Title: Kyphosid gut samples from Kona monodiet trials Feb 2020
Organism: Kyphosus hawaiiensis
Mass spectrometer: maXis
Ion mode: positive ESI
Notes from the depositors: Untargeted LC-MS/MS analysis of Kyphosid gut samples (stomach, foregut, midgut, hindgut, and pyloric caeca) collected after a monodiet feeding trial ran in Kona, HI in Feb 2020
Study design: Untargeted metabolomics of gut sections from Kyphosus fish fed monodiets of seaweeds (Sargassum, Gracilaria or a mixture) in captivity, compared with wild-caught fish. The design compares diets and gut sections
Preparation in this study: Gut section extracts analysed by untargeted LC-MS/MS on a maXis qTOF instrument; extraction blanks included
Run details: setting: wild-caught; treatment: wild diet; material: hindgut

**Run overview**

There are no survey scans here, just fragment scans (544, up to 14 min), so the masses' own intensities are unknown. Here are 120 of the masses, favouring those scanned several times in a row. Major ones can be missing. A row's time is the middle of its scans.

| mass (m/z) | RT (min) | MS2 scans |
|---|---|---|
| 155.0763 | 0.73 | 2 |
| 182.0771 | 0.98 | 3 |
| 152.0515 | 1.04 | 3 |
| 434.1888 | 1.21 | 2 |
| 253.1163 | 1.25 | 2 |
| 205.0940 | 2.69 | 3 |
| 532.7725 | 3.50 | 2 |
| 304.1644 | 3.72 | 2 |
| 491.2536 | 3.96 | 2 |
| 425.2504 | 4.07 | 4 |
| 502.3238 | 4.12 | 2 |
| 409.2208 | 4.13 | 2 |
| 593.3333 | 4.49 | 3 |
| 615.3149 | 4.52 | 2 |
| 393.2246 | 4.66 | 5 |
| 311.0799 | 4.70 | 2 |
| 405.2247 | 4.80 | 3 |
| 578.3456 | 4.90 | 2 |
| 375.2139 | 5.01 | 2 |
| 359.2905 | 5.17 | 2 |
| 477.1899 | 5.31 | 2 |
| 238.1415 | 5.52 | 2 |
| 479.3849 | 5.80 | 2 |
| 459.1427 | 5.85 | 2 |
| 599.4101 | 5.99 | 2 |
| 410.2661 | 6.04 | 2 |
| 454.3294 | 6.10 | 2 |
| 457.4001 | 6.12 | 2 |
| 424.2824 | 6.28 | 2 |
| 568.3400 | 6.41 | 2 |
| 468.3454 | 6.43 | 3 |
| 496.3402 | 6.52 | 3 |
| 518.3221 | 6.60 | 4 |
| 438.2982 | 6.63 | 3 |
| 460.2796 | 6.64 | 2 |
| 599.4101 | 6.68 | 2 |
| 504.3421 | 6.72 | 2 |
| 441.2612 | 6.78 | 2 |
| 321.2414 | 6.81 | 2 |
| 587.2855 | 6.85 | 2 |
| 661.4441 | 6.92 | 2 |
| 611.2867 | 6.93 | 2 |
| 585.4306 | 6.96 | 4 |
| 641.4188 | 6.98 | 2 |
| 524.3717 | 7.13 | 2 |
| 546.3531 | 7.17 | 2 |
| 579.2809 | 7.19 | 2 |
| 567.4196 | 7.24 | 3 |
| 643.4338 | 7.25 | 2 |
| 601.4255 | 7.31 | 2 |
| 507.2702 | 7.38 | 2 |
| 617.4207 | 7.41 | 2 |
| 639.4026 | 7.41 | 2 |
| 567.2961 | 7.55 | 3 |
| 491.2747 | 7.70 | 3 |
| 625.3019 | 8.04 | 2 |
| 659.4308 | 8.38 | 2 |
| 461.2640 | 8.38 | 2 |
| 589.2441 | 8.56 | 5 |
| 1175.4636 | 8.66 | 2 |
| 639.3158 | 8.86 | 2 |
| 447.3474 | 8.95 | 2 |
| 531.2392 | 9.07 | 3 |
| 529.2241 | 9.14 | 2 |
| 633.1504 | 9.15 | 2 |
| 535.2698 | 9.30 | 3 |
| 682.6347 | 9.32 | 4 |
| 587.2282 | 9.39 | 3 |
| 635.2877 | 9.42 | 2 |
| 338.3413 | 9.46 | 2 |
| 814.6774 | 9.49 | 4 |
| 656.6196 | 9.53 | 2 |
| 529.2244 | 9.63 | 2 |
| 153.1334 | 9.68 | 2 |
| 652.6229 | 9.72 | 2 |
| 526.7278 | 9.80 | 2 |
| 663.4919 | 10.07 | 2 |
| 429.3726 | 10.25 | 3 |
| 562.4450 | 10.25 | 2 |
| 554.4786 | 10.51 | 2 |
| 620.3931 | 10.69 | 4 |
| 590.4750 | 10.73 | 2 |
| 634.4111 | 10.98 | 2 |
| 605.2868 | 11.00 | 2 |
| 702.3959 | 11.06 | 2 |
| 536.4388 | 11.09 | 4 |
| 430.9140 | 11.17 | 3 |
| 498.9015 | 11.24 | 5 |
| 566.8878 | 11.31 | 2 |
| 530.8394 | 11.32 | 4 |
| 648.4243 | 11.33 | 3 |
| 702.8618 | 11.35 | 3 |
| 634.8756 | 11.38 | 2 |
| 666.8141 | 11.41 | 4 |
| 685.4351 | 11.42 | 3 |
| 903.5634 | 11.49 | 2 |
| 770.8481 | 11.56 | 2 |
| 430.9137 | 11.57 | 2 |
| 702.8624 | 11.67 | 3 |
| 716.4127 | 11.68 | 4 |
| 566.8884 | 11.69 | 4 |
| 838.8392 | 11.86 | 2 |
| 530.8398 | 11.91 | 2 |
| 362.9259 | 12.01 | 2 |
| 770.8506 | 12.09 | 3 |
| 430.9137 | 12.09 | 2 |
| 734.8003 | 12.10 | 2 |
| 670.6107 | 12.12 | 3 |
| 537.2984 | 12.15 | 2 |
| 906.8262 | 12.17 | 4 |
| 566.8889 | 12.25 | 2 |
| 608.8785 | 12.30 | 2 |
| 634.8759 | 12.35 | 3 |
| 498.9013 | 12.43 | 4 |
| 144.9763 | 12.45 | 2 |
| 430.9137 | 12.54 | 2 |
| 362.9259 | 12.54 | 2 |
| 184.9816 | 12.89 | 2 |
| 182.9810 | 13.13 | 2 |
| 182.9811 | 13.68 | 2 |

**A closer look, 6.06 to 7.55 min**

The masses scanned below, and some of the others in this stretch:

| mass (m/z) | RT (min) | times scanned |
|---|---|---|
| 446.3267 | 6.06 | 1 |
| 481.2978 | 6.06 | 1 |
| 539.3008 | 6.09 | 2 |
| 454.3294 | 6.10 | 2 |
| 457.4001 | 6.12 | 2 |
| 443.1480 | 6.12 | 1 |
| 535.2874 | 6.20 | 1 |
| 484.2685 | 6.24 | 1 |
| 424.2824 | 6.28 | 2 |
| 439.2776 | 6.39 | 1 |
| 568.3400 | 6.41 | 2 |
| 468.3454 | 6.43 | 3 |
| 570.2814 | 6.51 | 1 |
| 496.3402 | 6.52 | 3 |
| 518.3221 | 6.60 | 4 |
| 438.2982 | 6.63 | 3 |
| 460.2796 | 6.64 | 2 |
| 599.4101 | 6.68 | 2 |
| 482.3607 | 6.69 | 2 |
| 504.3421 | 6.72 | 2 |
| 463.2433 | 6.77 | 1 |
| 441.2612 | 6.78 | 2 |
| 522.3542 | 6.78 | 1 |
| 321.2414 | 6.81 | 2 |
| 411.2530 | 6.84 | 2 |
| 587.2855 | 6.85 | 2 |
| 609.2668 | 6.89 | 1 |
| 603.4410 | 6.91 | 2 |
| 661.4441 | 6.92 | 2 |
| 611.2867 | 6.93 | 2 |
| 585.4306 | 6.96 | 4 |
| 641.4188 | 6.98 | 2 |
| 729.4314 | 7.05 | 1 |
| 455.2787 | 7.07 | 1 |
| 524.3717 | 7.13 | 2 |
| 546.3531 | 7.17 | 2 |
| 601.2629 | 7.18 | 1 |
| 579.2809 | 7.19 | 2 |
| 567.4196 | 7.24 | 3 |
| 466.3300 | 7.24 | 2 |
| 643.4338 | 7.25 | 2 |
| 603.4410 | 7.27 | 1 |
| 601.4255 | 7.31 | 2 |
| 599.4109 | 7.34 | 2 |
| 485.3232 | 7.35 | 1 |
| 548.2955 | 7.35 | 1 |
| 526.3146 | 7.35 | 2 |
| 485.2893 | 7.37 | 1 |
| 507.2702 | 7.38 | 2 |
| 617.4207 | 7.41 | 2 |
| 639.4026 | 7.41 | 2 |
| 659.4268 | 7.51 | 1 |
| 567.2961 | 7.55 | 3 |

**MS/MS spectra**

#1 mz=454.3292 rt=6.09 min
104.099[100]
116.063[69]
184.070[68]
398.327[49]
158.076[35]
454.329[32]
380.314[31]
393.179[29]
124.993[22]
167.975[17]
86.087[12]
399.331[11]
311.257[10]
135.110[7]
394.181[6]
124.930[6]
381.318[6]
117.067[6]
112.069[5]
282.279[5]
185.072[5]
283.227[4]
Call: Composition C22H49NO6P+; not identified further. This scan alone may not settle the call. Some main peaks are unassigned, so the spectrum may be mixed.

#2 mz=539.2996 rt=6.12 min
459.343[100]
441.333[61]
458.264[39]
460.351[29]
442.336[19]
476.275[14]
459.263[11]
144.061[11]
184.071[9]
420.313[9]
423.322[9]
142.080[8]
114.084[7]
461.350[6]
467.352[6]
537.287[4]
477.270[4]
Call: Likely formula C27H48O7S ([M+Na]+, ion C27H48NaO7S+). (p = 0.83). Likely class: Steroids and steroid derivatives.
Annotated peaks: m/z 459.343 C27H48NaO4+ loss of SO3; m/z 441.333 C27H46NaO3+ loss of H2O4S

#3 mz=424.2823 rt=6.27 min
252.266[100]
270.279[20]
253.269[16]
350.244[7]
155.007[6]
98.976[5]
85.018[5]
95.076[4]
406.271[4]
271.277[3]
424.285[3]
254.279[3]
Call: Best ion formula, uncertain: C20H43NO6P+. This scan alone may not settle the call.

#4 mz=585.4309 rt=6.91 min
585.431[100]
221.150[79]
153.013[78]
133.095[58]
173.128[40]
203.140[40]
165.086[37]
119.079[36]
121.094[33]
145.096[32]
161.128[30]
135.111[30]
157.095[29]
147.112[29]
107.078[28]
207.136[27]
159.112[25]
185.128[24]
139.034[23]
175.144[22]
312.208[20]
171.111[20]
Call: Likely formula C40H56O3 ([M+H]+, ion C40H57O3+). Some main peaks are unassigned, so the spectrum may be mixed.

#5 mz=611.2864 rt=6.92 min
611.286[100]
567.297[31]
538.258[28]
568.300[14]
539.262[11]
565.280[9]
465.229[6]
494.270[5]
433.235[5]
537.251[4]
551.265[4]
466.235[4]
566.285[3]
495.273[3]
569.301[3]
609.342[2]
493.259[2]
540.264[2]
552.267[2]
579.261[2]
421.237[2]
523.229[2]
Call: Likely formula C35H38N4O6 ([M+H]+, ion C35H39N4O6+). (p = 0.96). Likely class: Tetrapyrroles and derivatives.
Annotated peaks: m/z 611.286 C35H39N4O6+ precursor; m/z 579.261 C34H35N4O5+ loss of CH4O; m/z 567.297 C34H39N4O4+ loss of CO2; m/z 565.280 C34H37N4O4+ loss of CH2O2; m/z 551.265 C33H35N4O4+ loss of C2H4O2; m/z 538.258 C34H36NO5+ loss of CH3N3O; m/z 537.251 C32H33N4O4+ loss of C3H6O2; m/z 494.270 C33H36NO3+; m/z 465.229 C29H29N4O2+; m/z 433.235 C23H33N2O6+

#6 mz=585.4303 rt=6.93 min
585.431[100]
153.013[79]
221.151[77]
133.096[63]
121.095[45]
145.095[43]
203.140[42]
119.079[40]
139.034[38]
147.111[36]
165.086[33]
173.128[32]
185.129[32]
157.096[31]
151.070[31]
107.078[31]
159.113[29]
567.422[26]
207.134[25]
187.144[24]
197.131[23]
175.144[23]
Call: Best ion formula, uncertain: C40H57O3+. This scan alone may not settle the call. Some main peaks are unassigned, so the spectrum may be mixed.

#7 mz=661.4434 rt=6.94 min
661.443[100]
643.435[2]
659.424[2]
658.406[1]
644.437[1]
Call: Likely formula C40H62O6 ([M+Na]+, ion C40H62NaO6+).

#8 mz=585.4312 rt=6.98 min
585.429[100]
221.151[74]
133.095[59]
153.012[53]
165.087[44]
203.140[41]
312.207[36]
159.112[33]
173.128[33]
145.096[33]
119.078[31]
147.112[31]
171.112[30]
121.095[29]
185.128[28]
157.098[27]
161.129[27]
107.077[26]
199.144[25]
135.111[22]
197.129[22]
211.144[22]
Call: Likely formula C40H56O3 ([M+H]+, ion C40H57O3+). Some main peaks are unassigned, so the spectrum may be mixed.

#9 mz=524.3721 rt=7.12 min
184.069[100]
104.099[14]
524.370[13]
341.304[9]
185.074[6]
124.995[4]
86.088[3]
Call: Composition C26H55NO7P+; not identified further. This scan alone may not settle the call.

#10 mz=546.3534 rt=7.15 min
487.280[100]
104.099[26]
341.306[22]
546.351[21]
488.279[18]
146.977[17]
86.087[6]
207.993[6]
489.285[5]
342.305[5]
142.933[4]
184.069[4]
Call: A weak lead: LPC 18:0, C26H54NO7P, [M+Na]+. (p = 0.69).
Annotated peaks: m/z 546.351 C26H54NNaO7P+ precursor; m/z 487.280 C23H45NaO7P+ loss of C3H9N; m/z 341.306 C21H41O3+

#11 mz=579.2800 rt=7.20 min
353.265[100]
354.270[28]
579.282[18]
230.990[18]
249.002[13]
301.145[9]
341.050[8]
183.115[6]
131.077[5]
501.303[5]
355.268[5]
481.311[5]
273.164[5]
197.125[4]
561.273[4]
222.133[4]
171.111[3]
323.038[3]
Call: Likely the lipid SQMG 16:0 (C25H48O11S, [M+Na]+). (p = 0.73).
Annotated peaks: m/z 579.282 C25H48NaO11S+ precursor; m/z 501.303 C24H46NaO9+ loss of CH2O2S; m/z 353.265 C19H38NaO4+; m/z 341.050 C9H18NaO10S+

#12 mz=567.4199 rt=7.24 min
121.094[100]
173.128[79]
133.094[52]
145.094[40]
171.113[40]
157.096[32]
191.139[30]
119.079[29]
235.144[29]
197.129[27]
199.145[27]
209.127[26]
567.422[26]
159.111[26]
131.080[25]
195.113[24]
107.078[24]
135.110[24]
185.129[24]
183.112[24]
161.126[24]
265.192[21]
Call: Composition C40H55O2+; not identified further. This scan alone may not settle the call. Some main peaks are unassigned, so the spectrum may be mixed.

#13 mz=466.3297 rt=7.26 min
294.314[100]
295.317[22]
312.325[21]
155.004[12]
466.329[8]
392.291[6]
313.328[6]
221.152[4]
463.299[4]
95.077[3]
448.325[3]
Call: Composition C23H49NO6P+; not identified further. This scan alone may not settle the call.

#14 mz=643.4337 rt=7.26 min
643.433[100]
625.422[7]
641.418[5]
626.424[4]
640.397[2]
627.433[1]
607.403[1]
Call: Likely formula C40H60O5 ([M+Na]+, ion C40H60NaO5+).

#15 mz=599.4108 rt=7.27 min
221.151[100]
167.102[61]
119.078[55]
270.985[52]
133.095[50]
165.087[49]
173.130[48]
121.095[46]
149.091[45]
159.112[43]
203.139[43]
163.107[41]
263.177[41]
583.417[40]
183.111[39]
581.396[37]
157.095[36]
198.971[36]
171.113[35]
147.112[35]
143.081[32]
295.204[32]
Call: Best ion formula, uncertain: C40H55O4+. This scan alone may not settle the call. Some main peaks are unassigned, so the spectrum may be mixed.

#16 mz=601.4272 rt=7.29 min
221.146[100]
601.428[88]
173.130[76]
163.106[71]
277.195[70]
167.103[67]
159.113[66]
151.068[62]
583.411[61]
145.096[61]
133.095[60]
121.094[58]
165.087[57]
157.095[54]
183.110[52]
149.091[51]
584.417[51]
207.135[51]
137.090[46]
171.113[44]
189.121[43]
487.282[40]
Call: Best ion formula, uncertain: C40H57O4+. This scan alone may not settle the call.

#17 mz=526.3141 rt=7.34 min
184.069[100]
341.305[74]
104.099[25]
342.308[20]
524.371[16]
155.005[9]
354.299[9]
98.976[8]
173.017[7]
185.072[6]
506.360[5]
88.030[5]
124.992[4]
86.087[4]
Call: Composition C24H49NO9P+; not identified further. This scan alone may not settle the call.

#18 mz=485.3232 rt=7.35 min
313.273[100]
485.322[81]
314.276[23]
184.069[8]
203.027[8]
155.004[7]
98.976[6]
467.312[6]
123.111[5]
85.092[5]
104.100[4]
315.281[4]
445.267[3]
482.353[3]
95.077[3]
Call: Best ion formula, uncertain: C28H46NaO5+. This ion alone may not settle the call. (p = 0.62).
Annotated peaks: m/z 485.322 C28H46NaO5+ precursor; m/z 467.312 C28H44NaO4+ loss of H2O; m/z 313.273 C19H37O3+

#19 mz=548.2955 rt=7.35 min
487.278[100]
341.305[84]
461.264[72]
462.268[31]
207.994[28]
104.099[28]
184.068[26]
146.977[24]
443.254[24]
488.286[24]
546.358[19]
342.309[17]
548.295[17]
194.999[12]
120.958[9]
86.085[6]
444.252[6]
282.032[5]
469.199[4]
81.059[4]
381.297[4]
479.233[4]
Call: A weak lead: LPS 18:0, C24H48NO9P, [M+Na]+. (p = 0.63).
Annotated peaks: m/z 548.295 C24H48NNaO9P+ precursor; m/z 487.278 C23H45NaO7P+ loss of CH3NO2; m/z 461.264 C21H43NaO7P+ loss of C3H5NO2; m/z 444.252 C22H39NO6P+; m/z 341.305 C21H41O3+

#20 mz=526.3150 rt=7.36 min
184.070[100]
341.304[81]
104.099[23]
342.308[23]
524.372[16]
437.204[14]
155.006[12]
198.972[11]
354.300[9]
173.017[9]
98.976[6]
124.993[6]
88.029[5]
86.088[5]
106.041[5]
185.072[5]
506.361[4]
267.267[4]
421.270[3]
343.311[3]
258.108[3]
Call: Appears at about the same time as scan 19, and the two masses fit one molecule, C24H48NO9P, as [M+Na]+ there and [M+H]+ here. The ion is then C24H49NO9P+.

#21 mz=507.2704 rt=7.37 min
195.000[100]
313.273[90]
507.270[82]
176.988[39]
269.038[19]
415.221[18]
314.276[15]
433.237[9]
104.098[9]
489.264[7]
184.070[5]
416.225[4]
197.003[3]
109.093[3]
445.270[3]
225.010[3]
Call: Composition C22H45NaO9P+; not identified further.

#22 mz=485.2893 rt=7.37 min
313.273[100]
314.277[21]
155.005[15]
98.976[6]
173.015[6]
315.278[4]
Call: A weak lead: LPG 16:0, C22H45O9P, [M+H]+. This ion alone may not settle the call. (p = 0.60).
Annotated peaks: m/z 313.273 C19H37O3+

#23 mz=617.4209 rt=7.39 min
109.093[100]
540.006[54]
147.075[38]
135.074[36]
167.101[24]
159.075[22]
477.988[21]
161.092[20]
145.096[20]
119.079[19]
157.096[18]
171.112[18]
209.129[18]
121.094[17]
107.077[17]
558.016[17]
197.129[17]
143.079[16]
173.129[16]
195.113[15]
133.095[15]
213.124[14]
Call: Best ion formula, uncertain: C40H57O5+. This scan alone may not settle the call. Some main peaks are unassigned, so the spectrum may be mixed.

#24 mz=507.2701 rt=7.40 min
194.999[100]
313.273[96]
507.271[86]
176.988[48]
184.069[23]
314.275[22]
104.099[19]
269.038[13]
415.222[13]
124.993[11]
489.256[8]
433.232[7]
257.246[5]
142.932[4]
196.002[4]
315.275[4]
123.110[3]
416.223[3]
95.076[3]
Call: Elutes with scan 22, and the two masses fit one molecule, C22H45O9P, as [M+H]+ there and [M+Na]+ here. That would make the ion C22H45NaO9P+.

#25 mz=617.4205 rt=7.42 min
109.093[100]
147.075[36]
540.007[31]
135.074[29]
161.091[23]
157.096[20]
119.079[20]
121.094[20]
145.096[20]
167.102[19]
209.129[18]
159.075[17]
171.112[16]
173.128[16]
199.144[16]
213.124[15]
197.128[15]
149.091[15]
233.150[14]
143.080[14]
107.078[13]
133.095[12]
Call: Best ion formula, uncertain: C40H57O5+. This scan alone may not settle the call. Some main peaks are unassigned, so the spectrum may be mixed.

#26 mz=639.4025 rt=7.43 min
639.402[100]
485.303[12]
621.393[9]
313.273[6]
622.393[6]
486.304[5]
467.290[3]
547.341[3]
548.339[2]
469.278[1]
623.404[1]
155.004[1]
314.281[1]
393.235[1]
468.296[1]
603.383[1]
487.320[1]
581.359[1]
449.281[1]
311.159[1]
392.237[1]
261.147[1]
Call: Likely formula C40H56O5 ([M+Na]+, ion C40H56NaO5+). (p = 0.96).
Annotated peaks: m/z 639.402 C40H56NaO5+ precursor; m/z 621.393 C40H54NaO4+ loss of H2O; m/z 467.290 C31H40NaO2+; m/z 449.281 C31H38NaO+; m/z 313.273 C19H37O3+; m/z 261.147 C14H22NaO3+
Chance of each structure for C40H56O5 [M+Na]+: Fucoxanthinol, CC(C=C=C1C(C)(C)CC(O)CC1(C)O)=CC=CC(C)=CC=CC=C(C)C=CC=C(C)C(=O)CC12OC1(C)CC(O)CC2(C)C: 0.29; Allenicmytiloxanthin, CC(C=C=C1C(C)(C)CC(O)CC1(C)O)=CC=CC(C)=CC=CC=C(C)C=CC=C(C)C(O)=CC(=O)C1(C)CC(O)CC1(C)C: 0.03; none of these: 0.68

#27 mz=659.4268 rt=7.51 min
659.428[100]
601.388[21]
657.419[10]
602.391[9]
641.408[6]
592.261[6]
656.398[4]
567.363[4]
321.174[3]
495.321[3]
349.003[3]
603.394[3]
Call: Best ion formula, uncertain: C40H60NaO6+. This scan alone may not settle the call.

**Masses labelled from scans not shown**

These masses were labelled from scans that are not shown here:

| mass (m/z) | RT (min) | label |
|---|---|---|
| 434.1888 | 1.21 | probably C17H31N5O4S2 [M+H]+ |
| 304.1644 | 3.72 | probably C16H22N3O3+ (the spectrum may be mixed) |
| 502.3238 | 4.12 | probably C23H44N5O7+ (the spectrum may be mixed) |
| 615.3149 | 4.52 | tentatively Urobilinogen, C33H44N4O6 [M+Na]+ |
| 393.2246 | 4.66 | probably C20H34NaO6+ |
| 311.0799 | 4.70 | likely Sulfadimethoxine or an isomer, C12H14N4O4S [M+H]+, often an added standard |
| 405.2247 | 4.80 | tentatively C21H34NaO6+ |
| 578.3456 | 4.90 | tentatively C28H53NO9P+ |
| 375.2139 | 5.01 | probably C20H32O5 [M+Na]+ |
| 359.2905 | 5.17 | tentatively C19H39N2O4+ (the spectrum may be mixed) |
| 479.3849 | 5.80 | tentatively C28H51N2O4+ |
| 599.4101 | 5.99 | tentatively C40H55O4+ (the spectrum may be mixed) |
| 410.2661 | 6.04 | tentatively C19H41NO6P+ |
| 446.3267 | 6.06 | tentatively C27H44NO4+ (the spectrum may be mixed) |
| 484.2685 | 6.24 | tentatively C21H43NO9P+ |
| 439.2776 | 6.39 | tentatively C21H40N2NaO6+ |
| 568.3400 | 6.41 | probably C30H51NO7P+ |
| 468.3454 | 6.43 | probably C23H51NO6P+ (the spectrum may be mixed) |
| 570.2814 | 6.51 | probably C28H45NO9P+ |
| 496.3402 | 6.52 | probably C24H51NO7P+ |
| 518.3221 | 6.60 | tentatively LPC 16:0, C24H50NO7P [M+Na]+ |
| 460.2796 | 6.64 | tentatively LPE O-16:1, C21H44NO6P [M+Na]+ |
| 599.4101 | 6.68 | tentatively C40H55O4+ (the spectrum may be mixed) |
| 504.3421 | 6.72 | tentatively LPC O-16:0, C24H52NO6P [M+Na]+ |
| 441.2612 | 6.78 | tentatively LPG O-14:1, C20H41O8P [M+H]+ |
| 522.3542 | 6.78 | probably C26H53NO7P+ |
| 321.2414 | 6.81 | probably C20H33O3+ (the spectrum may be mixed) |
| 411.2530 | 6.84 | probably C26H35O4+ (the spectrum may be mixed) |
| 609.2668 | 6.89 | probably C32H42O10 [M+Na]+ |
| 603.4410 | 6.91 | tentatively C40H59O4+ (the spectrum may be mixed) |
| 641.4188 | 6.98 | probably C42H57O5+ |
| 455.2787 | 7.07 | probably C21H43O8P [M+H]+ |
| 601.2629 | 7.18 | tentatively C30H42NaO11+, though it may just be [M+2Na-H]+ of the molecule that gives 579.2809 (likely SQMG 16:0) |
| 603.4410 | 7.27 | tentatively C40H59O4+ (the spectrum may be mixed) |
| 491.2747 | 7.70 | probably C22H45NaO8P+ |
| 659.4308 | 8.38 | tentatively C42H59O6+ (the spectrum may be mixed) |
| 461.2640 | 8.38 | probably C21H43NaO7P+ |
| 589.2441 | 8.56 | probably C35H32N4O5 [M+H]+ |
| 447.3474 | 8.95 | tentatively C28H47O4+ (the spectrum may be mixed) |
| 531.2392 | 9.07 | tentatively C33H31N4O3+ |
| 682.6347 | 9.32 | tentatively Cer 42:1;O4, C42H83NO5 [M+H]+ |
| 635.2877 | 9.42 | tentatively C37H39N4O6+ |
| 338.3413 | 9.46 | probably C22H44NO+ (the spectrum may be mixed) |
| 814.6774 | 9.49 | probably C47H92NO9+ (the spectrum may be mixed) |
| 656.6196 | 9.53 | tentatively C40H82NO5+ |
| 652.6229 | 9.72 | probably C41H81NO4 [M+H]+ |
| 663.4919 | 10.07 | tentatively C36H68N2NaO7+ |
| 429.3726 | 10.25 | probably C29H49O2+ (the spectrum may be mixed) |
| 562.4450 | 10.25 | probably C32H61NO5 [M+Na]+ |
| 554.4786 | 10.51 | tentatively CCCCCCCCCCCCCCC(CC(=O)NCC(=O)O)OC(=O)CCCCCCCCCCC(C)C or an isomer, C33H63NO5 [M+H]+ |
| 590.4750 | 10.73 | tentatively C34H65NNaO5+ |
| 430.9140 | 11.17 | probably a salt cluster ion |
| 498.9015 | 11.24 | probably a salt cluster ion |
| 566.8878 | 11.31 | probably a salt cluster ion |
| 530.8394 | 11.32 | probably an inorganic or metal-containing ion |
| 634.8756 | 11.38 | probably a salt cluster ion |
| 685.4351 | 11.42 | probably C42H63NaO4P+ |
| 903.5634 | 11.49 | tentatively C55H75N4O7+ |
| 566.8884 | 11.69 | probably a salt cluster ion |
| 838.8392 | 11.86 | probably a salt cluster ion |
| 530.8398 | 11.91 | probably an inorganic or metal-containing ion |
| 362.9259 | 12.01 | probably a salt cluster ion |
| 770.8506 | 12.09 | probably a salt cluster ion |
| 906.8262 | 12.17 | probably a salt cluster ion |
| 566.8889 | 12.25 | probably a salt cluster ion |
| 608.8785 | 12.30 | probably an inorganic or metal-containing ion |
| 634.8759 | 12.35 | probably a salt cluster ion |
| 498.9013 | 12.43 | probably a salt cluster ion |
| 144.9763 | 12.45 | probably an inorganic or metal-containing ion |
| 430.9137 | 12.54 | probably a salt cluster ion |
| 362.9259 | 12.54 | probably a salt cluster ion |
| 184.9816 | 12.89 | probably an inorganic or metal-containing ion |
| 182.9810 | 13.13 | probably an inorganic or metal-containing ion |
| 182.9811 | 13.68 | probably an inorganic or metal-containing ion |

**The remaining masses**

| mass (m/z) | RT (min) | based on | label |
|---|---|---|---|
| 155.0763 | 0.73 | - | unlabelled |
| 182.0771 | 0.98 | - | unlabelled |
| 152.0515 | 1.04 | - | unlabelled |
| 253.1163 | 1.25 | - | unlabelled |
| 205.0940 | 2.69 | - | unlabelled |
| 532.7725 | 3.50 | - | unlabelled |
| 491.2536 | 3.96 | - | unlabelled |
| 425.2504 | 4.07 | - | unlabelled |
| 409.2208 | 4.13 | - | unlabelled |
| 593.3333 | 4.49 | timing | probably [M+H]+ of the molecule that gives 615.3149 (tentatively Urobilinogen) |
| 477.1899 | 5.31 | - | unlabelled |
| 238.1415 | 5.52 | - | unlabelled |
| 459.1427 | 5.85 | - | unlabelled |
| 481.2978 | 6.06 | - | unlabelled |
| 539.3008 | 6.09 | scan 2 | probably C27H48O7S [M+Na]+ |
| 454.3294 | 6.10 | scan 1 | probably C22H49NO6P+ (the spectrum may be mixed) |
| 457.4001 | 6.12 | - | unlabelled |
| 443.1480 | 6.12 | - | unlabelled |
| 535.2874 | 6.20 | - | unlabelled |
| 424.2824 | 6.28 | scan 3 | tentatively C20H43NO6P+ |
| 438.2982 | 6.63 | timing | probably [M+H]+ of the molecule that gives 460.2796 (tentatively LPE O-16:1) |
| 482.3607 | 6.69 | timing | probably [M+H]+ of the molecule that gives 504.3421 (tentatively LPC O-16:0) |
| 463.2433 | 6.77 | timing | probably [M+Na]+ of the molecule that gives 441.2612 (tentatively LPG O-14:1) |
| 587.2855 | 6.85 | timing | probably [M+H]+ of the molecule that gives 609.2668 (C32H42O10) |
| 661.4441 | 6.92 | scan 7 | probably C40H62O6 [M+Na]+ |
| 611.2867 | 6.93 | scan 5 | probably C35H38N4O6 [M+H]+ |
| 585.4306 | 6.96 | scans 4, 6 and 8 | probably C40H56O3 [M+H]+ (the spectrum may be mixed) |
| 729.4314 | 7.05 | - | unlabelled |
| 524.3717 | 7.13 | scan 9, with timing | probably [M+H]+ of the molecule that gives 546.3531 (tentatively LPC 18:0) |
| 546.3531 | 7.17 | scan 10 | tentatively LPC 18:0, C26H54NO7P [M+Na]+ |
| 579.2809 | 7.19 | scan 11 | likely SQMG 16:0, C25H48O11S [M+Na]+ |
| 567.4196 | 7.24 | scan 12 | probably C40H55O2+ (the spectrum may be mixed) |
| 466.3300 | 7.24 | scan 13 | probably C23H49NO6P+ |
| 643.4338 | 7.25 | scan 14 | probably C40H60O5 [M+Na]+ |
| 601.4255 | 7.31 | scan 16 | tentatively C40H57O4+ |
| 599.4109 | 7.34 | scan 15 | tentatively C40H55O4+ (the spectrum may be mixed) |
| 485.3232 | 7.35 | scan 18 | tentatively C28H46NaO5+ |
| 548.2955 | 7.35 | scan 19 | tentatively LPS 18:0, C24H48NO9P [M+Na]+ |
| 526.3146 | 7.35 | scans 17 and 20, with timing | probably [M+H]+ of the molecule that gives 548.2955 (tentatively LPS 18:0) |
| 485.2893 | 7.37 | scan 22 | tentatively LPG 16:0, C22H45O9P [M+H]+ |
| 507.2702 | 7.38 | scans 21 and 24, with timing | probably [M+Na]+ of the molecule that gives 485.2893 (tentatively LPG 16:0) |
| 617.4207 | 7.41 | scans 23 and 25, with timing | probably [M+H]+ of the molecule that gives 639.4026 (C40H56O5) |
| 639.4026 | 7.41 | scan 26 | probably C40H56O5 [M+Na]+ |
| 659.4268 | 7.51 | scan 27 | tentatively C40H60NaO6+ |
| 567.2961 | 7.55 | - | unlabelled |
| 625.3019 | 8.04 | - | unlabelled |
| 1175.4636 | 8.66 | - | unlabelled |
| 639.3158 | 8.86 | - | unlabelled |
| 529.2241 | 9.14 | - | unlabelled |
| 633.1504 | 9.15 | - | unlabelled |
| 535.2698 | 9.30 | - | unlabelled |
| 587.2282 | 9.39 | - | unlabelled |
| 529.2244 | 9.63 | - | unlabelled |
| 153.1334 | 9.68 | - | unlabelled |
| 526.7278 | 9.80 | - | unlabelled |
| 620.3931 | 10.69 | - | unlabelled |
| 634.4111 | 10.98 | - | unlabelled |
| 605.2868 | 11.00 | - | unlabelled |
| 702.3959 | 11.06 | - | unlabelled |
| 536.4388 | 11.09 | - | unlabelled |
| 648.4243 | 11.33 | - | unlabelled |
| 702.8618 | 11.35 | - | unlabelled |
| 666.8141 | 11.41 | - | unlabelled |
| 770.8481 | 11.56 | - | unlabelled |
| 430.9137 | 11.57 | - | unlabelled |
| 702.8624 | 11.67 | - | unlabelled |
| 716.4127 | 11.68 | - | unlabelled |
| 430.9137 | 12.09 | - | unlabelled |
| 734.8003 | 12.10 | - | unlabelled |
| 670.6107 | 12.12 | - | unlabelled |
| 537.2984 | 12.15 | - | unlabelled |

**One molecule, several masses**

- At 4.52 min, 2 masses probably come from one molecule, tentatively Urobilinogen (C33H44N4O6): 615.3149 [M+Na]+ and 593.3333 [M+H]+.
- At 6.64 min, 2 masses probably come from one molecule, tentatively LPE O-16:1 (C21H44NO6P): 460.2796 [M+Na]+ and 438.2982 [M+H]+.
- At 6.72 min, 2 masses probably come from one molecule, tentatively LPC O-16:0 (C24H52NO6P): 504.3421 [M+Na]+ and 482.3607 [M+H]+.
- At 6.78 min, 2 masses probably come from one molecule, tentatively LPG O-14:1 (C20H41O8P): 441.2612 [M+H]+ and 463.2433 [M+Na]+.
- At 6.89 min, 2 masses probably come from one molecule, C32H42O10: 609.2668 [M+Na]+ and 587.2855 [M+H]+.
- At 7.17 min, 2 masses probably come from one molecule, tentatively LPC 18:0 (C26H54NO7P): 546.3531 [M+Na]+ and 524.3717 [M+H]+.
- At 7.35 min, 2 masses probably come from one molecule, tentatively LPS 18:0 (C24H48NO9P): 548.2955 [M+Na]+ and 526.3146 [M+H]+.
- At 7.37 min, 2 masses probably come from one molecule, tentatively LPG 16:0 (C22H45O9P): 485.2893 [M+H]+ and 507.2702 [M+Na]+.
- At 7.41 min, 2 masses probably come from one molecule, C40H56O5: 639.4026 [M+Na]+ and 617.4207 [M+H]+.